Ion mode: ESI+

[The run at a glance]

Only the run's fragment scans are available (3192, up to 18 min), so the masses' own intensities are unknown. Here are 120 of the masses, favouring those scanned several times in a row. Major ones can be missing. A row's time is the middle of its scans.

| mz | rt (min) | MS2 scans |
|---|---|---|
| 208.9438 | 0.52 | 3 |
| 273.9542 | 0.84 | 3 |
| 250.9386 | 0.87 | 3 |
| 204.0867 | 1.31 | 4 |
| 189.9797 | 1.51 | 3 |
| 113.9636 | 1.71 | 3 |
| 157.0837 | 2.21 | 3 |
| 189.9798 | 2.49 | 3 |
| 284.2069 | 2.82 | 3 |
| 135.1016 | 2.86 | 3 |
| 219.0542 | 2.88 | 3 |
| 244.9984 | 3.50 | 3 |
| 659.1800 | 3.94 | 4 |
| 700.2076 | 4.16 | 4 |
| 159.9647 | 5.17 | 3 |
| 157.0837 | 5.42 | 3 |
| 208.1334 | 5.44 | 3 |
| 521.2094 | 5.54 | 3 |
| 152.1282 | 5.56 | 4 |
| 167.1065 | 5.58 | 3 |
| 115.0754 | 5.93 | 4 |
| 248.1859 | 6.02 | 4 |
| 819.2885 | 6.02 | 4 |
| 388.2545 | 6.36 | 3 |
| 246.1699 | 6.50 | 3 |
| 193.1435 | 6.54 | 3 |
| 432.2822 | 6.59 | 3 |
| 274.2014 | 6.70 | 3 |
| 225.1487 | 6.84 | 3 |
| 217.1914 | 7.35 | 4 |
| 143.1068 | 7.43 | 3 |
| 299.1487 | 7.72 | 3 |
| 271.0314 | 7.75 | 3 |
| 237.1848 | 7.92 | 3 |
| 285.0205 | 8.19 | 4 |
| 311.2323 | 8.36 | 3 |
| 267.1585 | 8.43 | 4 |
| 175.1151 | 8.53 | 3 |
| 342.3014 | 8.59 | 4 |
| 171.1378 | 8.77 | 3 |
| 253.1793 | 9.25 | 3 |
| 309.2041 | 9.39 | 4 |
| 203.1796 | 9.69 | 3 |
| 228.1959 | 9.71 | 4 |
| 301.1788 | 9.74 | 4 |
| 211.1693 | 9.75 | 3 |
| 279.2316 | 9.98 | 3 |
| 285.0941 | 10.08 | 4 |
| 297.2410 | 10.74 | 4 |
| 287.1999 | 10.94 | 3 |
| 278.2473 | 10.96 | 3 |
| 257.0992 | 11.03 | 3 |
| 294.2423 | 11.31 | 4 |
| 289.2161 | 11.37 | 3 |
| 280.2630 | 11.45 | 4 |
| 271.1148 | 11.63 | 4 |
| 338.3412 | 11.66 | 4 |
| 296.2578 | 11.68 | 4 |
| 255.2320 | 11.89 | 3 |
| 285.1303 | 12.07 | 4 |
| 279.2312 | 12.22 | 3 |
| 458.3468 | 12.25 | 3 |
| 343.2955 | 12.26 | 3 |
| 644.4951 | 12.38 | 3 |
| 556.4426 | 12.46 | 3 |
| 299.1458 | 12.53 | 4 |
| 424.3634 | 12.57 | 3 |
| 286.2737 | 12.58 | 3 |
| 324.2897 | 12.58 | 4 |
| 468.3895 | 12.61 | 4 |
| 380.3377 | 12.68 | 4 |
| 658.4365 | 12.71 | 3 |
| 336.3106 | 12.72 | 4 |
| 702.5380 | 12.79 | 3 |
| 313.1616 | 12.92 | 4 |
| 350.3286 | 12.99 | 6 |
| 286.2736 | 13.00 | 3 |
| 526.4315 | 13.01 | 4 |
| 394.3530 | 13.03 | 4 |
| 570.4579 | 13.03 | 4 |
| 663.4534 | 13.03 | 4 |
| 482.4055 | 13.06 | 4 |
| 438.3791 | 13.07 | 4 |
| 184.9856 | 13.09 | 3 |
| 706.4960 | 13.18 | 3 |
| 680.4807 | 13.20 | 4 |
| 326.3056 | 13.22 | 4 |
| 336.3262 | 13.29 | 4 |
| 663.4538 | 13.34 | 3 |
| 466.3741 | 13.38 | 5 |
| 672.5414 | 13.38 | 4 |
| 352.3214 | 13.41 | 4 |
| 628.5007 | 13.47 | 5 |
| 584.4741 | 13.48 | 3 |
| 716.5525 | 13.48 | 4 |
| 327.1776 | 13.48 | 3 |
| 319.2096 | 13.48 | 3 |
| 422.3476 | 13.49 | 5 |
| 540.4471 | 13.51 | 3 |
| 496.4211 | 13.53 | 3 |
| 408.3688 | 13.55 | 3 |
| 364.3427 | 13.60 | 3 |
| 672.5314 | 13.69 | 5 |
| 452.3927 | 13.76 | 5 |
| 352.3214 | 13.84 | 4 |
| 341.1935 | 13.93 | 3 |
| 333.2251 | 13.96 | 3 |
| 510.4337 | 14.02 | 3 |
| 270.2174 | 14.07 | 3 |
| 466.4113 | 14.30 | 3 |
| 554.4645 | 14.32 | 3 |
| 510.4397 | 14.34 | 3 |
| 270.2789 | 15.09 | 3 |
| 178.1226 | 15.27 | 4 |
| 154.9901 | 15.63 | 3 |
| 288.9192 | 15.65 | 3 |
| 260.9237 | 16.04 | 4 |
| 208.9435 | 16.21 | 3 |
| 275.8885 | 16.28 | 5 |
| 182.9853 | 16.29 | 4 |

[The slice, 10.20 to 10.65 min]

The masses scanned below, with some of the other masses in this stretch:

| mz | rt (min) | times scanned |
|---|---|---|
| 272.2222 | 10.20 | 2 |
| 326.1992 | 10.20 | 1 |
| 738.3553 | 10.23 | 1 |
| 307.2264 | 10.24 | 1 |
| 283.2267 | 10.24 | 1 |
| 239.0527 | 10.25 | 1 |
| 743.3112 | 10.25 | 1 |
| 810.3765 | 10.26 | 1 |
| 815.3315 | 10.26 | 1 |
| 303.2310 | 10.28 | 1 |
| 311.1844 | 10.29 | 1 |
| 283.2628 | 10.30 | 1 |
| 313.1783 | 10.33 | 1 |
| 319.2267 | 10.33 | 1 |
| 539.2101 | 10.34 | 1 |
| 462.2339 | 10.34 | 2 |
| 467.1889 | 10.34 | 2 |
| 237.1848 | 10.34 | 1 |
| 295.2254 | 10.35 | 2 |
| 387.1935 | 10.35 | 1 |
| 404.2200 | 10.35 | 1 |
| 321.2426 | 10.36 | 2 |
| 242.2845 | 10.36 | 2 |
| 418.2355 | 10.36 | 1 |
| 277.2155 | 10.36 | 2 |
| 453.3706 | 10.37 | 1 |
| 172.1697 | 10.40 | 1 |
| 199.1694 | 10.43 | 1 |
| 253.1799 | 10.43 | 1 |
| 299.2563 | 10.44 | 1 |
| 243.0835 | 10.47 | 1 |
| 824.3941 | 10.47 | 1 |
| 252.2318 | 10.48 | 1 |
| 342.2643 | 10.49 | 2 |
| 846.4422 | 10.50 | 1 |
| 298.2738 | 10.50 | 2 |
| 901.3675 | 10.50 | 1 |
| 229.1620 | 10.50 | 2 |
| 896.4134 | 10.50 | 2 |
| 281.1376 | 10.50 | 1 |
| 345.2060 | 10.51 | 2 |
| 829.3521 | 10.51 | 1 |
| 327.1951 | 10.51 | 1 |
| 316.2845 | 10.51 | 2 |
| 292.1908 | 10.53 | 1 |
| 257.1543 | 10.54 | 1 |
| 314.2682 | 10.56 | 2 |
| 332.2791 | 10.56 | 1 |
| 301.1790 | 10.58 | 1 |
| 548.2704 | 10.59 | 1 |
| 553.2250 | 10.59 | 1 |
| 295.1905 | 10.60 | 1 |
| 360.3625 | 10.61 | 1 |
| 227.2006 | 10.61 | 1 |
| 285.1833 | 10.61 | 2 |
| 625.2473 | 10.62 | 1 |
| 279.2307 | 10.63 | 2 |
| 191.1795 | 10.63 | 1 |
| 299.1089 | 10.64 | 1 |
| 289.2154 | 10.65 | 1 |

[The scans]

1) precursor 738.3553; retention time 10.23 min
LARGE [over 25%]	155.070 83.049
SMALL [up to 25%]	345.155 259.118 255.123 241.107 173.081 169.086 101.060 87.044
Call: Likely formula C33H52O17 ([M+NH4]+, ion C33H56NO17+). Estimated probability 0.98.

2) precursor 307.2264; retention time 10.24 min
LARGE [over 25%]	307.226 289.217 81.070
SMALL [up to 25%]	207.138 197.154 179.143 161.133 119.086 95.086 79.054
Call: Assigned ions: 289.217 C19H29O2+, 207.138 C13H19O2+, 179.143 C12H19O+, 161.133 C12H17+, 81.070 C6H9+, 79.054 C6H7+. Composition C19H31O3+; not identified further. Estimated probability 1.00.
Structure candidates for C19H30O3 [M+H]+, most likely first: Oxandrolone, CC12COC(=O)CC1CCC1C2CCC2(C)C1CCC2(C)O: 0.14 | CC12CCC(=O)OC1CCC1C2CCC2(C)C1CCC2(C)O: 0.04 | something else: 0.82

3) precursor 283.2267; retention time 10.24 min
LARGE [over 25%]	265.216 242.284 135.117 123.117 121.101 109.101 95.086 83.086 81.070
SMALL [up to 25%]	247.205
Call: Fragment formulas: 109.101 C8H13+, 95.086 C7H11+, 81.070 C6H9+. Composition C17H31O3+; not identified further. Estimated probability 0.98.

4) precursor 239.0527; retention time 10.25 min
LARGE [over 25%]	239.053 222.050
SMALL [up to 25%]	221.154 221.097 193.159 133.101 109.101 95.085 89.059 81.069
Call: Fragment formulas: 89.059 C4H9O2+, 81.069 C6H9+. Best ion formula, uncertain: C9H12NaO6+. Estimated probability 0.59.

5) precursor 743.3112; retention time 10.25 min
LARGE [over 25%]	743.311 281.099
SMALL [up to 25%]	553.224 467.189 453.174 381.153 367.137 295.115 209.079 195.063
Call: Appears at about the same time as scan 1, and the two masses fit one molecule, C33H52O17, as [M+NH4]+ there and [M+Na]+ here. So this ion is probably C33H52NaO17+.
Structure candidates for C33H52O17 [M+Na]+, most likely first: COC(=O)CC(C)OC(=O)CC(C)OC(=O)CC(C)OC(=O)CC(C)OC(=O)CC(C)OC(=O)CC(C)OC(=O)CC(C)OC(=O)CC(C)O (in silico): 0.16 | something else: 0.84

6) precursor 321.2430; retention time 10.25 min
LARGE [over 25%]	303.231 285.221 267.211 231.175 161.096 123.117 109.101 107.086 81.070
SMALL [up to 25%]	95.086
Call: Composition C20H33O3+; not identified further. Estimated probability 1.00.

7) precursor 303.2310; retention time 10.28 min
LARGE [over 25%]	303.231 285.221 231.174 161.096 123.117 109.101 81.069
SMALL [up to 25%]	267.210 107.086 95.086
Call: Assigned ions: 285.221 C20H29O+, 231.174 C16H23O+, 161.096 C11H13O+, 123.117 C9H15+, 109.101 C8H13+, 81.069 C6H9+. Composition C20H31O2+; not identified further. Estimated probability 1.00.

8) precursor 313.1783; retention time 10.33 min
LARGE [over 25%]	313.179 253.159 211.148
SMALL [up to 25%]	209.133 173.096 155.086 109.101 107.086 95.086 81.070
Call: Assigned product ions: 253.159 C18H21O+, 211.148 C16H19+, 107.086 C8H11+, 95.086 C7H11+. Composition C20H25O3+; not identified further. Estimated probability 1.00.

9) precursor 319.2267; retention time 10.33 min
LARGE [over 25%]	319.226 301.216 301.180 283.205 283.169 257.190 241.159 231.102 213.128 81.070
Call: Composition C20H31O3+; not identified further. Estimated probability 1.00.
Structure candidates for C20H32O4 [M+H-H2O]+, most likely first: Prostaglandin A1, CCCCCC(O)C=CC1C=CC(=O)C1CCCCCCC(=O)O: 0.43 | something else: 0.57

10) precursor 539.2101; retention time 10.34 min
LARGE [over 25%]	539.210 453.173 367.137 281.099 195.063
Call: Composition C24H36NaO12+; not identified further. Estimated probability 1.00.

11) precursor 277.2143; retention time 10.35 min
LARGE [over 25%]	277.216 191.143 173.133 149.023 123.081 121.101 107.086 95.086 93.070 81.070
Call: Composition C18H29O2+; not identified further. Estimated probability 1.00.

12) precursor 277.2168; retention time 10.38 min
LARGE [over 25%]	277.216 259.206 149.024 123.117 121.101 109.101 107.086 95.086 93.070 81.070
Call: Composition C18H29O2+; not identified further. Estimated probability 1.00.

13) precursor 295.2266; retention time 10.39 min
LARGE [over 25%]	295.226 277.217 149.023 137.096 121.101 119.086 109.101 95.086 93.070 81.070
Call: Peaks explained: 277.217 C18H29O2+, 137.096 C9H13O+, 95.086 C7H11+, 81.070 C6H9+. Composition C18H31O3+; not identified further. Estimated probability 1.00.

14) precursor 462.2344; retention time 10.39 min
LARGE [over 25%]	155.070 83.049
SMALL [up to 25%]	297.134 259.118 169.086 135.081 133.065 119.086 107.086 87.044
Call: Best ion formula, uncertain: C21H36NO10+. Estimated probability 0.51.

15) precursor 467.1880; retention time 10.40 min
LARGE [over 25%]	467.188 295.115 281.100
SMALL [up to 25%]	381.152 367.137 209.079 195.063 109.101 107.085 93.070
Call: Likely formula C21H32O10 ([M+Na]+, ion C21H32NaO10+). Estimated probability 0.79.
Structure candidates for C21H32O10 [M+Na]+, most likely first: CC1CCC(=O)OC(C)CC(=O)OC(C)CC(=O)OC(C)CC(=O)OC(C)CC(=O)O1 (in silico): 0.19 | something else: 0.81

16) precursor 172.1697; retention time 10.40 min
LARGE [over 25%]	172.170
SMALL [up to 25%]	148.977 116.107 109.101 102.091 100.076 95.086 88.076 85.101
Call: Fragments: 116.107 C6H14NO+, 102.091 C5H12NO+, 88.076 C4H10NO+, 85.101 C6H13+. Likely formula C10H21NO ([M+H]+, ion C10H22NO+). Estimated probability 0.98.
Structure candidates for C10H21NO [M+H]+, most likely first: Decanamide, CCCCCCCCCC(N)=O: 0.12 | N,N-Dimethyloctanamide, CCCCCCCC(=O)N(C)C: 0.07 | something else: 0.81

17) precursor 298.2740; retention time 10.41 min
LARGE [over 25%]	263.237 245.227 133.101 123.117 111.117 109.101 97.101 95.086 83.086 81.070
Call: Composition C18H36NO2+; not identified further. Estimated probability 1.00.

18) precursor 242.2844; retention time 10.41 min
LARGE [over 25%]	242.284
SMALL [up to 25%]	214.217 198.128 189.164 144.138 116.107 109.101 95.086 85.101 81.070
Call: Composition C16H36N+; not identified further. Estimated probability 0.99.

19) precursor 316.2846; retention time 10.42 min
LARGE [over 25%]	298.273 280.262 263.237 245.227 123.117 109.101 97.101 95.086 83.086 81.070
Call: Composition C18H38NO3+; not identified further. Estimated probability 1.00.

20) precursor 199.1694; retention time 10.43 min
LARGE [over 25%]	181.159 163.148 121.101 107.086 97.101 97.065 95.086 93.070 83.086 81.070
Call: Losses from the precursor: H2O to 181.159, 2 H2O to 163.148. Peaks explained: 163.148 C12H19+, 121.101 C9H13+, 107.086 C8H11+, 97.101 C7H13+, 83.086 C6H11+, 81.070 C6H9+. [M+H]+ of C12H22O2; best candidate, uncertain: 5-Dodecanolide, CCCCCCCC1CCCC(=O)O1. Estimated probability 0.70.
Structure candidates for C12H22O2 [M+H]+, most likely first: 5-Dodecanolide, CCCCCCCC1CCCC(=O)O1: 0.70 | gamma-Dodecalactone, CCCCCCCCC1CCC(=O)O1: 0.05 | 7-Hexyloxepan-2-one, CCCCCCC1CCCCC(=O)O1: 0.05 | something else: 0.20

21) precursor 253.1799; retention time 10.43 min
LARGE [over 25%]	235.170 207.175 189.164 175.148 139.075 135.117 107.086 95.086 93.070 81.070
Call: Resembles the [M+H-H2O]+ spectrum of 5-hydroxyculmorin (CC1(C)C(O)CCC2(C)C3C(O)CC2(C)C(O)C31, m/z 237.1849); the precursor differs by +O. Ion formula C15H25O3+. Suggests an extra oxygen (hydroxylated or oxidized form). The formula is firmer than the structure.

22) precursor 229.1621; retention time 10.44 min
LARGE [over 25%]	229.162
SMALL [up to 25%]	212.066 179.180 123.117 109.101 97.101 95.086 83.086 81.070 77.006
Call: Fragments: 123.117 C9H15+, 109.101 C8H13+, 95.086 C7H11+. Likely formula C13H24OS ([M+H]+, ion C13H25OS+). Estimated probability 0.79.

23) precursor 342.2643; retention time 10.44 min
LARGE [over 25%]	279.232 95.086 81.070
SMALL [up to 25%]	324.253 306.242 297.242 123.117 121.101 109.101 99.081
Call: Composition C19H36NO4+; not identified further. Estimated probability 0.99.

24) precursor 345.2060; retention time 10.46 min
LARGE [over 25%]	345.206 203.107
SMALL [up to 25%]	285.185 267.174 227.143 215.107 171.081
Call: Assigned ions: 285.185 C19H25O2+, 203.107 C13H15O2+. Likely formula C21H28O4 ([M+H]+, ion C21H29O4+). Estimated probability 0.99.
Structure candidates for C21H28O4 [M+H]+, most likely first: Methyl 15-hydroxy-7-oxodehydroabietate, COC(=O)C1(C)CCCC2(C)c3ccc(C(C)(C)O)cc3C(=O)CC12: 0.38 | COC(=O)C1(C)CCCC2(C)c3cc(OC)c(C(C)=O)cc3CCC12: 0.27 | COC(=O)C1(C)CCCC2(C)c3cc(O)c(C(C)C)cc3C(=O)CC12: 0.05 | something else: 0.30

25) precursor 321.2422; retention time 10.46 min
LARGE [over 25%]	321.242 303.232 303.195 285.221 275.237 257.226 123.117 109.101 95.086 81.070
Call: Composition C20H33O3+; not identified further. Estimated probability 1.00.

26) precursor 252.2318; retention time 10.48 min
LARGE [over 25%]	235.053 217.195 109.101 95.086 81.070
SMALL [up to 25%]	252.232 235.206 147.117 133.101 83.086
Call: Losses from the precursor: NH3 to 235.206, H2O + NH3 to 217.195. Composition C16H30NO+; not identified further. Estimated probability 1.00.

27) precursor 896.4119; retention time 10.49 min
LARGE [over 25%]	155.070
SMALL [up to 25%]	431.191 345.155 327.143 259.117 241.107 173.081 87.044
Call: [M+NH4]+ of C40H62O21, probably CC(O)CC(=O)OC(C)CC(=O)OC(C)CC(=O)OC(C)CC(=O)OC(C)CC(=O)OC(C)CC(=O)OC(C)CC(=O)OC(C)CC(=O)OC(C)CC(=O)OC(C)CC(=O)O. Estimated probability 0.71.
Structure candidates for C40H62O21 [M+NH4]+, most likely first: CC(O)CC(=O)OC(C)CC(=O)OC(C)CC(=O)OC(C)CC(=O)OC(C)CC(=O)OC(C)CC(=O)OC(C)CC(=O)OC(C)CC(=O)OC(C)CC(=O)OC(C)CC(=O)O: 0.71 | something else: 0.29

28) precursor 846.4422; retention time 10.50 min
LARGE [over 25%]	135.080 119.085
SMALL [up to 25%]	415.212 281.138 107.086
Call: Fragments with one fitting formula: 119.085 C9H11+, 107.086 C8H11+.

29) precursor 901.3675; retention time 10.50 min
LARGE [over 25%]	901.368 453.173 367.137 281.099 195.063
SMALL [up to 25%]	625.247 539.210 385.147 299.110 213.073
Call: Elutes with scan 27, and the two masses fit one molecule, C40H62O21, as [M+NH4]+ there and [M+Na]+ here. [M+Na]+ of C40H62O21, probably CC(O)CC(=O)OC(C)CC(=O)OC(C)CC(=O)OC(C)CC(=O)OC(C)CC(=O)OC(C)CC(=O)OC(C)CC(=O)OC(C)CC(=O)OC(C)CC(=O)OC(C)CC(=O)O. Estimated probability 0.77.
Structure candidates for C40H62O21 [M+Na]+, most likely first: CC(O)CC(=O)OC(C)CC(=O)OC(C)CC(=O)OC(C)CC(=O)OC(C)CC(=O)OC(C)CC(=O)OC(C)CC(=O)OC(C)CC(=O)OC(C)CC(=O)OC(C)CC(=O)O: 0.77 | something else: 0.23

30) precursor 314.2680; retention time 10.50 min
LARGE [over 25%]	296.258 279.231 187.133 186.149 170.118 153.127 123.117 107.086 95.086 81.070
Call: Fragments: 296.258 C18H34NO2+, 279.231 C18H31O2+, 187.133 C10H19O3+, 123.117 C9H15+. Composition C18H36NO3+; not identified further. Estimated probability 1.00.

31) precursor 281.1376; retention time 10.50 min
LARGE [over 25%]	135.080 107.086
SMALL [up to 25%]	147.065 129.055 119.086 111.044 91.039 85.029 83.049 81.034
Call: Composition C15H21O5+; not identified further. Estimated probability 0.99.
Structure candidates for C15H22O6 [M+H-H2O]+, most likely first: Cc1ccc(C2OC(CO)C(O)C(C(O)CO)O2)cc1C: 0.09 | Cc1ccc(C2OCC(O)C(C(O)C(O)CO)O2)c(C)c1: 0.05 | something else: 0.86

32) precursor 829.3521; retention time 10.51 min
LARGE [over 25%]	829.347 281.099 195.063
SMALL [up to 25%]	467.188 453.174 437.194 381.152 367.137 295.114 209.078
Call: Best ion formula, uncertain: C37H58NaO19+. Another ion of the same compound would help confirm this. Estimated probability 0.52.

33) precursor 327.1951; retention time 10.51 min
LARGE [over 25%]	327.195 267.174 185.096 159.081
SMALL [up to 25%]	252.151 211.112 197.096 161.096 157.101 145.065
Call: Elutes with scan 24, and the two masses fit one molecule, C21H28O4, as [M+H]+ there and [M+H-H2O]+ here. That would make the ion C21H27O3+.
Structure candidates, most likely first: C#CCOc1ccc2c(c1)C1(C)CCCC(C)(C(=O)OC)C1CC2 as [M+H]+: 0.07 | Benthaminin 1, COC(=O)C1(C)CCCC2(C)c3cc4occc4c(C)c3CCC12 as [M+H]+: 0.06 | C=C(C)c1ccc2c(c1)C(=O)CC1C(C)(C(=O)OC)CCCC21C as [M+H]+ (in silico): 0.06 | Methyl 15-hydroxy-7-oxodehydroabietate, COC(=O)C1(C)CCCC2(C)c3ccc(C(C)(C)O)cc3C(=O)CC12 as [M+H-H2O]+: 0.06 | COC(=O)C1(C)CCCC2(C)c3ccc(C=CC=O)cc3CCC12 as [M+H]+: 0.04 | something else: 0.71

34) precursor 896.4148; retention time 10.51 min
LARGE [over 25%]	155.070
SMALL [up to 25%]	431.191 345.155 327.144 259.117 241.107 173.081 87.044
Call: [M+NH4]+ of C40H62O21, probably CC(O)CC(=O)OC(C)CC(=O)OC(C)CC(=O)OC(C)CC(=O)OC(C)CC(=O)OC(C)CC(=O)OC(C)CC(=O)OC(C)CC(=O)OC(C)CC(=O)OC(C)CC(=O)O. Estimated probability 0.71. Likely class: Carboxylic acids and derivatives.
Structure candidates for C40H62O21 [M+NH4]+, most likely first: CC(O)CC(=O)OC(C)CC(=O)OC(C)CC(=O)OC(C)CC(=O)OC(C)CC(=O)OC(C)CC(=O)OC(C)CC(=O)OC(C)CC(=O)OC(C)CC(=O)OC(C)CC(=O)O: 0.71 | something else: 0.29

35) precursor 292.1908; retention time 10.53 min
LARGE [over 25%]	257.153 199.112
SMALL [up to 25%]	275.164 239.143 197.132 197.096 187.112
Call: Composition C17H26NO3+; not identified further. Estimated probability 1.00.

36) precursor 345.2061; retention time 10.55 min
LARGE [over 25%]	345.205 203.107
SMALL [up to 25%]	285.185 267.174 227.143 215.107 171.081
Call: Composition C21H29O4+; not identified further. Estimated probability 1.00.

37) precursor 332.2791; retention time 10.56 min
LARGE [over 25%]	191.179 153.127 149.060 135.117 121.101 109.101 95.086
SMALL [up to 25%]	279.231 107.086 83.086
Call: Assigned ions: 135.117 C10H15+, 109.101 C8H13+, 95.086 C7H11+. Best ion formula, uncertain: C18H38NO4+. Estimated probability 0.59.
Structure candidates for C18H34O4 [M+NH4]+, most likely first: CC(C)CC(C)(C#CC(C)(CC(C)C)OCCO)OCCO: 0.20 | something else: 0.80

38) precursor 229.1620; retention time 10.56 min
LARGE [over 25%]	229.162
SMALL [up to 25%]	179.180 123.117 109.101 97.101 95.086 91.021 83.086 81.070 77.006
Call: Assigned product ions: 109.101 C8H13+, 95.086 C7H11+. Likely formula C13H24OS ([M+H]+, ion C13H25OS+). Estimated probability 0.90.

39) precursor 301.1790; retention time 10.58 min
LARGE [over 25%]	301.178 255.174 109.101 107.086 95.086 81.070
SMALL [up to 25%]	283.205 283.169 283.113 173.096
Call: Composition C19H25O3+; not identified further. Estimated probability 0.94.

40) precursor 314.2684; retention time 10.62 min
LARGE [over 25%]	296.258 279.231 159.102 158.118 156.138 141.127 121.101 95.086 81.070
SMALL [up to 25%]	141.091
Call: Composition C18H36NO3+; not identified further. Estimated probability 1.00.

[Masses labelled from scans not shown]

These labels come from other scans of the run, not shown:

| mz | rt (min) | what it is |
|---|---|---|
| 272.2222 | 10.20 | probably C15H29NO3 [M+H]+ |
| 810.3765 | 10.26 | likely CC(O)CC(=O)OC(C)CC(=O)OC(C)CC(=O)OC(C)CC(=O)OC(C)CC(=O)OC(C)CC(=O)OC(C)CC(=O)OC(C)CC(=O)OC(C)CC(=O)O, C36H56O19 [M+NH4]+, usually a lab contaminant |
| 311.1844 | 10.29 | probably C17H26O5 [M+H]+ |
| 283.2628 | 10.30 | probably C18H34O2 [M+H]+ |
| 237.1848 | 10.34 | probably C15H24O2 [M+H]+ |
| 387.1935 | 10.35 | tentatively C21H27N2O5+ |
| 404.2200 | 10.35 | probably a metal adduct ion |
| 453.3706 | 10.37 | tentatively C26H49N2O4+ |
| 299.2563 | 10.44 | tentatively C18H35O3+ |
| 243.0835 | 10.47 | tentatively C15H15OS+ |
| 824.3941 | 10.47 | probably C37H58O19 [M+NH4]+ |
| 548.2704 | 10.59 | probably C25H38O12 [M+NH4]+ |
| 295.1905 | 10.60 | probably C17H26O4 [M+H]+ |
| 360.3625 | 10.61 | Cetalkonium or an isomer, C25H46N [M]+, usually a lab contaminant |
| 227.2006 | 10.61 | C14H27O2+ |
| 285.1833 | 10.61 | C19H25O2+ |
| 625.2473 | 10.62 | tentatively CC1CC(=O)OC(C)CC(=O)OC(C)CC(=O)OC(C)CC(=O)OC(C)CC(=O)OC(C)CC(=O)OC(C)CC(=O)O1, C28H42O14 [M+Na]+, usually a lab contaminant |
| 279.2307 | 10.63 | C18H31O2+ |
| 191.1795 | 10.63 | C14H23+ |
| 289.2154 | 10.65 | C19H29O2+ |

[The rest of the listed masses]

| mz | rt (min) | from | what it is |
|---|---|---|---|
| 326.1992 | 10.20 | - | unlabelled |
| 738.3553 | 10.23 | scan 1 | probably C33H52O17 [M+NH4]+ |
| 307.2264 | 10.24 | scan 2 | C19H31O3+ |
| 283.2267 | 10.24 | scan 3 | C17H31O3+ |
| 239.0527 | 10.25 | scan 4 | tentatively C9H12NaO6+ |
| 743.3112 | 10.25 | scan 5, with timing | probably [M+Na]+ of the molecule that gives 738.3553 (C33H52O17) |
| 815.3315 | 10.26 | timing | probably [M+Na]+ of the molecule that gives 810.3765 (C36H56O19), usually a lab contaminant |
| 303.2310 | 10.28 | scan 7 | C20H31O2+ |
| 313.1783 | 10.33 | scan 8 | C20H25O3+ |
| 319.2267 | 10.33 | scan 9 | C20H31O3+ |
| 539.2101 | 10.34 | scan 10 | C24H36NaO12+ |
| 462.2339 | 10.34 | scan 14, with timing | probably [M+NH4]+ of the molecule that gives 467.1889 (C21H32O10) |
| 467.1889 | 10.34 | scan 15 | probably C21H32O10 [M+Na]+ |
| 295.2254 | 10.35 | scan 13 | C18H31O3+ |
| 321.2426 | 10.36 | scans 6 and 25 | C20H33O3+ |
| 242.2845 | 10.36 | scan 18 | C16H36N+ |
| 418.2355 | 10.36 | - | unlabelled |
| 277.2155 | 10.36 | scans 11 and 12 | C18H29O2+ |
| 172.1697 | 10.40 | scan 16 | probably C10H21NO [M+H]+ |
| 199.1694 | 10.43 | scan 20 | tentatively 5-Dodecanolide, C12H22O2 [M+H]+ |
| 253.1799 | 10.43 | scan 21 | C15H25O3+ |
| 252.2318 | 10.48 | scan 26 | C16H30NO+ |
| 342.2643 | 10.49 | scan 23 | C19H36NO4+ |
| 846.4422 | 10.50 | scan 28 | unlabelled |
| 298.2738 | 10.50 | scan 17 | C18H36NO2+ |
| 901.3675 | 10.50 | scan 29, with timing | probably [M+Na]+ of the molecule that gives 896.4134 (C40H62O21) |
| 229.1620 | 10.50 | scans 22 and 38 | probably C13H24OS [M+H]+ |
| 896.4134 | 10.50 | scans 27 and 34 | likely CC(O)CC(=O)OC(C)CC(=O)OC(C)CC(=O)OC(C)CC(=O)OC(C)CC(=O)OC(C)CC(=O)OC(C)CC(=O)OC(C)CC(=O)OC(C)CC(=O)OC(C)CC(=O)O, C40H62O21 [M+NH4]+ |
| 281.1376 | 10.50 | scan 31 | C15H21O5+ |
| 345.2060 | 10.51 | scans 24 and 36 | probably C21H28O4 [M+H]+ |
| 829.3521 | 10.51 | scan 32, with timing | probably [M+Na]+ of the molecule that gives 824.3941 (C37H58O19) |
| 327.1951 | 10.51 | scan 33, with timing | probably [M+H-H2O]+ of the molecule that gives 345.2060 (C21H28O4) |
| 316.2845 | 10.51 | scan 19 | C18H38NO3+ |
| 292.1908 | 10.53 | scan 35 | C17H26NO3+ |
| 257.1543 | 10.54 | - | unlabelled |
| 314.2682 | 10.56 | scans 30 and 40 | C18H36NO3+ |
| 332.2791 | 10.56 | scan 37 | tentatively C18H38NO4+ |
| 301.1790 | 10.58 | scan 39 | C19H25O3+ |
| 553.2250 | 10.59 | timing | probably [M+Na]+ of the molecule that gives 548.2704 (C25H38O12) |
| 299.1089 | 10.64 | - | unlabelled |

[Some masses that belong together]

- At 10.23 min, 2 masses probably come from one molecule, C33H52O17: 738.3553 [M+NH4]+ and 743.3112 [M+Na]+.
- At 10.26 min, 2 masses probably come from one molecule, likely CC(O)CC(=O)OC(C)CC(=O)OC(C)CC(=O)OC(C)CC(=O)OC(C)CC(=O)OC(C)CC(=O)OC(C)CC(=O)OC(C)CC(=O)OC(C)CC(=O)O (C36H56O19), usually a lab contaminant: 810.3765 [M+NH4]+ and 815.3315 [M+Na]+.
- At 10.34 min, 2 masses probably come from one molecule, C21H32O10: 467.1889 [M+Na]+ and 462.2339 [M+NH4]+.
- At 10.47 min, 2 masses probably come from one molecule, C37H58O19: 824.3941 [M+NH4]+ and 829.3521 [M+Na]+.
- At 10.50 min, 2 masses probably come from one molecule, likely CC(O)CC(=O)OC(C)CC(=O)OC(C)CC(=O)OC(C)CC(=O)OC(C)CC(=O)OC(C)CC(=O)OC(C)CC(=O)OC(C)CC(=O)OC(C)CC(=O)OC(C)CC(=O)O (C40H62O21): 896.4134 [M+NH4]+ and 901.3675 [M+Na]+.
- At 10.51 min, 2 masses probably come from one molecule, C21H28O4: 345.2060 [M+H]+ and 327.1951 [M+H-H2O]+.
- At 10.59 min, 2 masses probably come from one molecule, C25H38O12: 548.2704 [M+NH4]+ and 553.2250 [M+Na]+.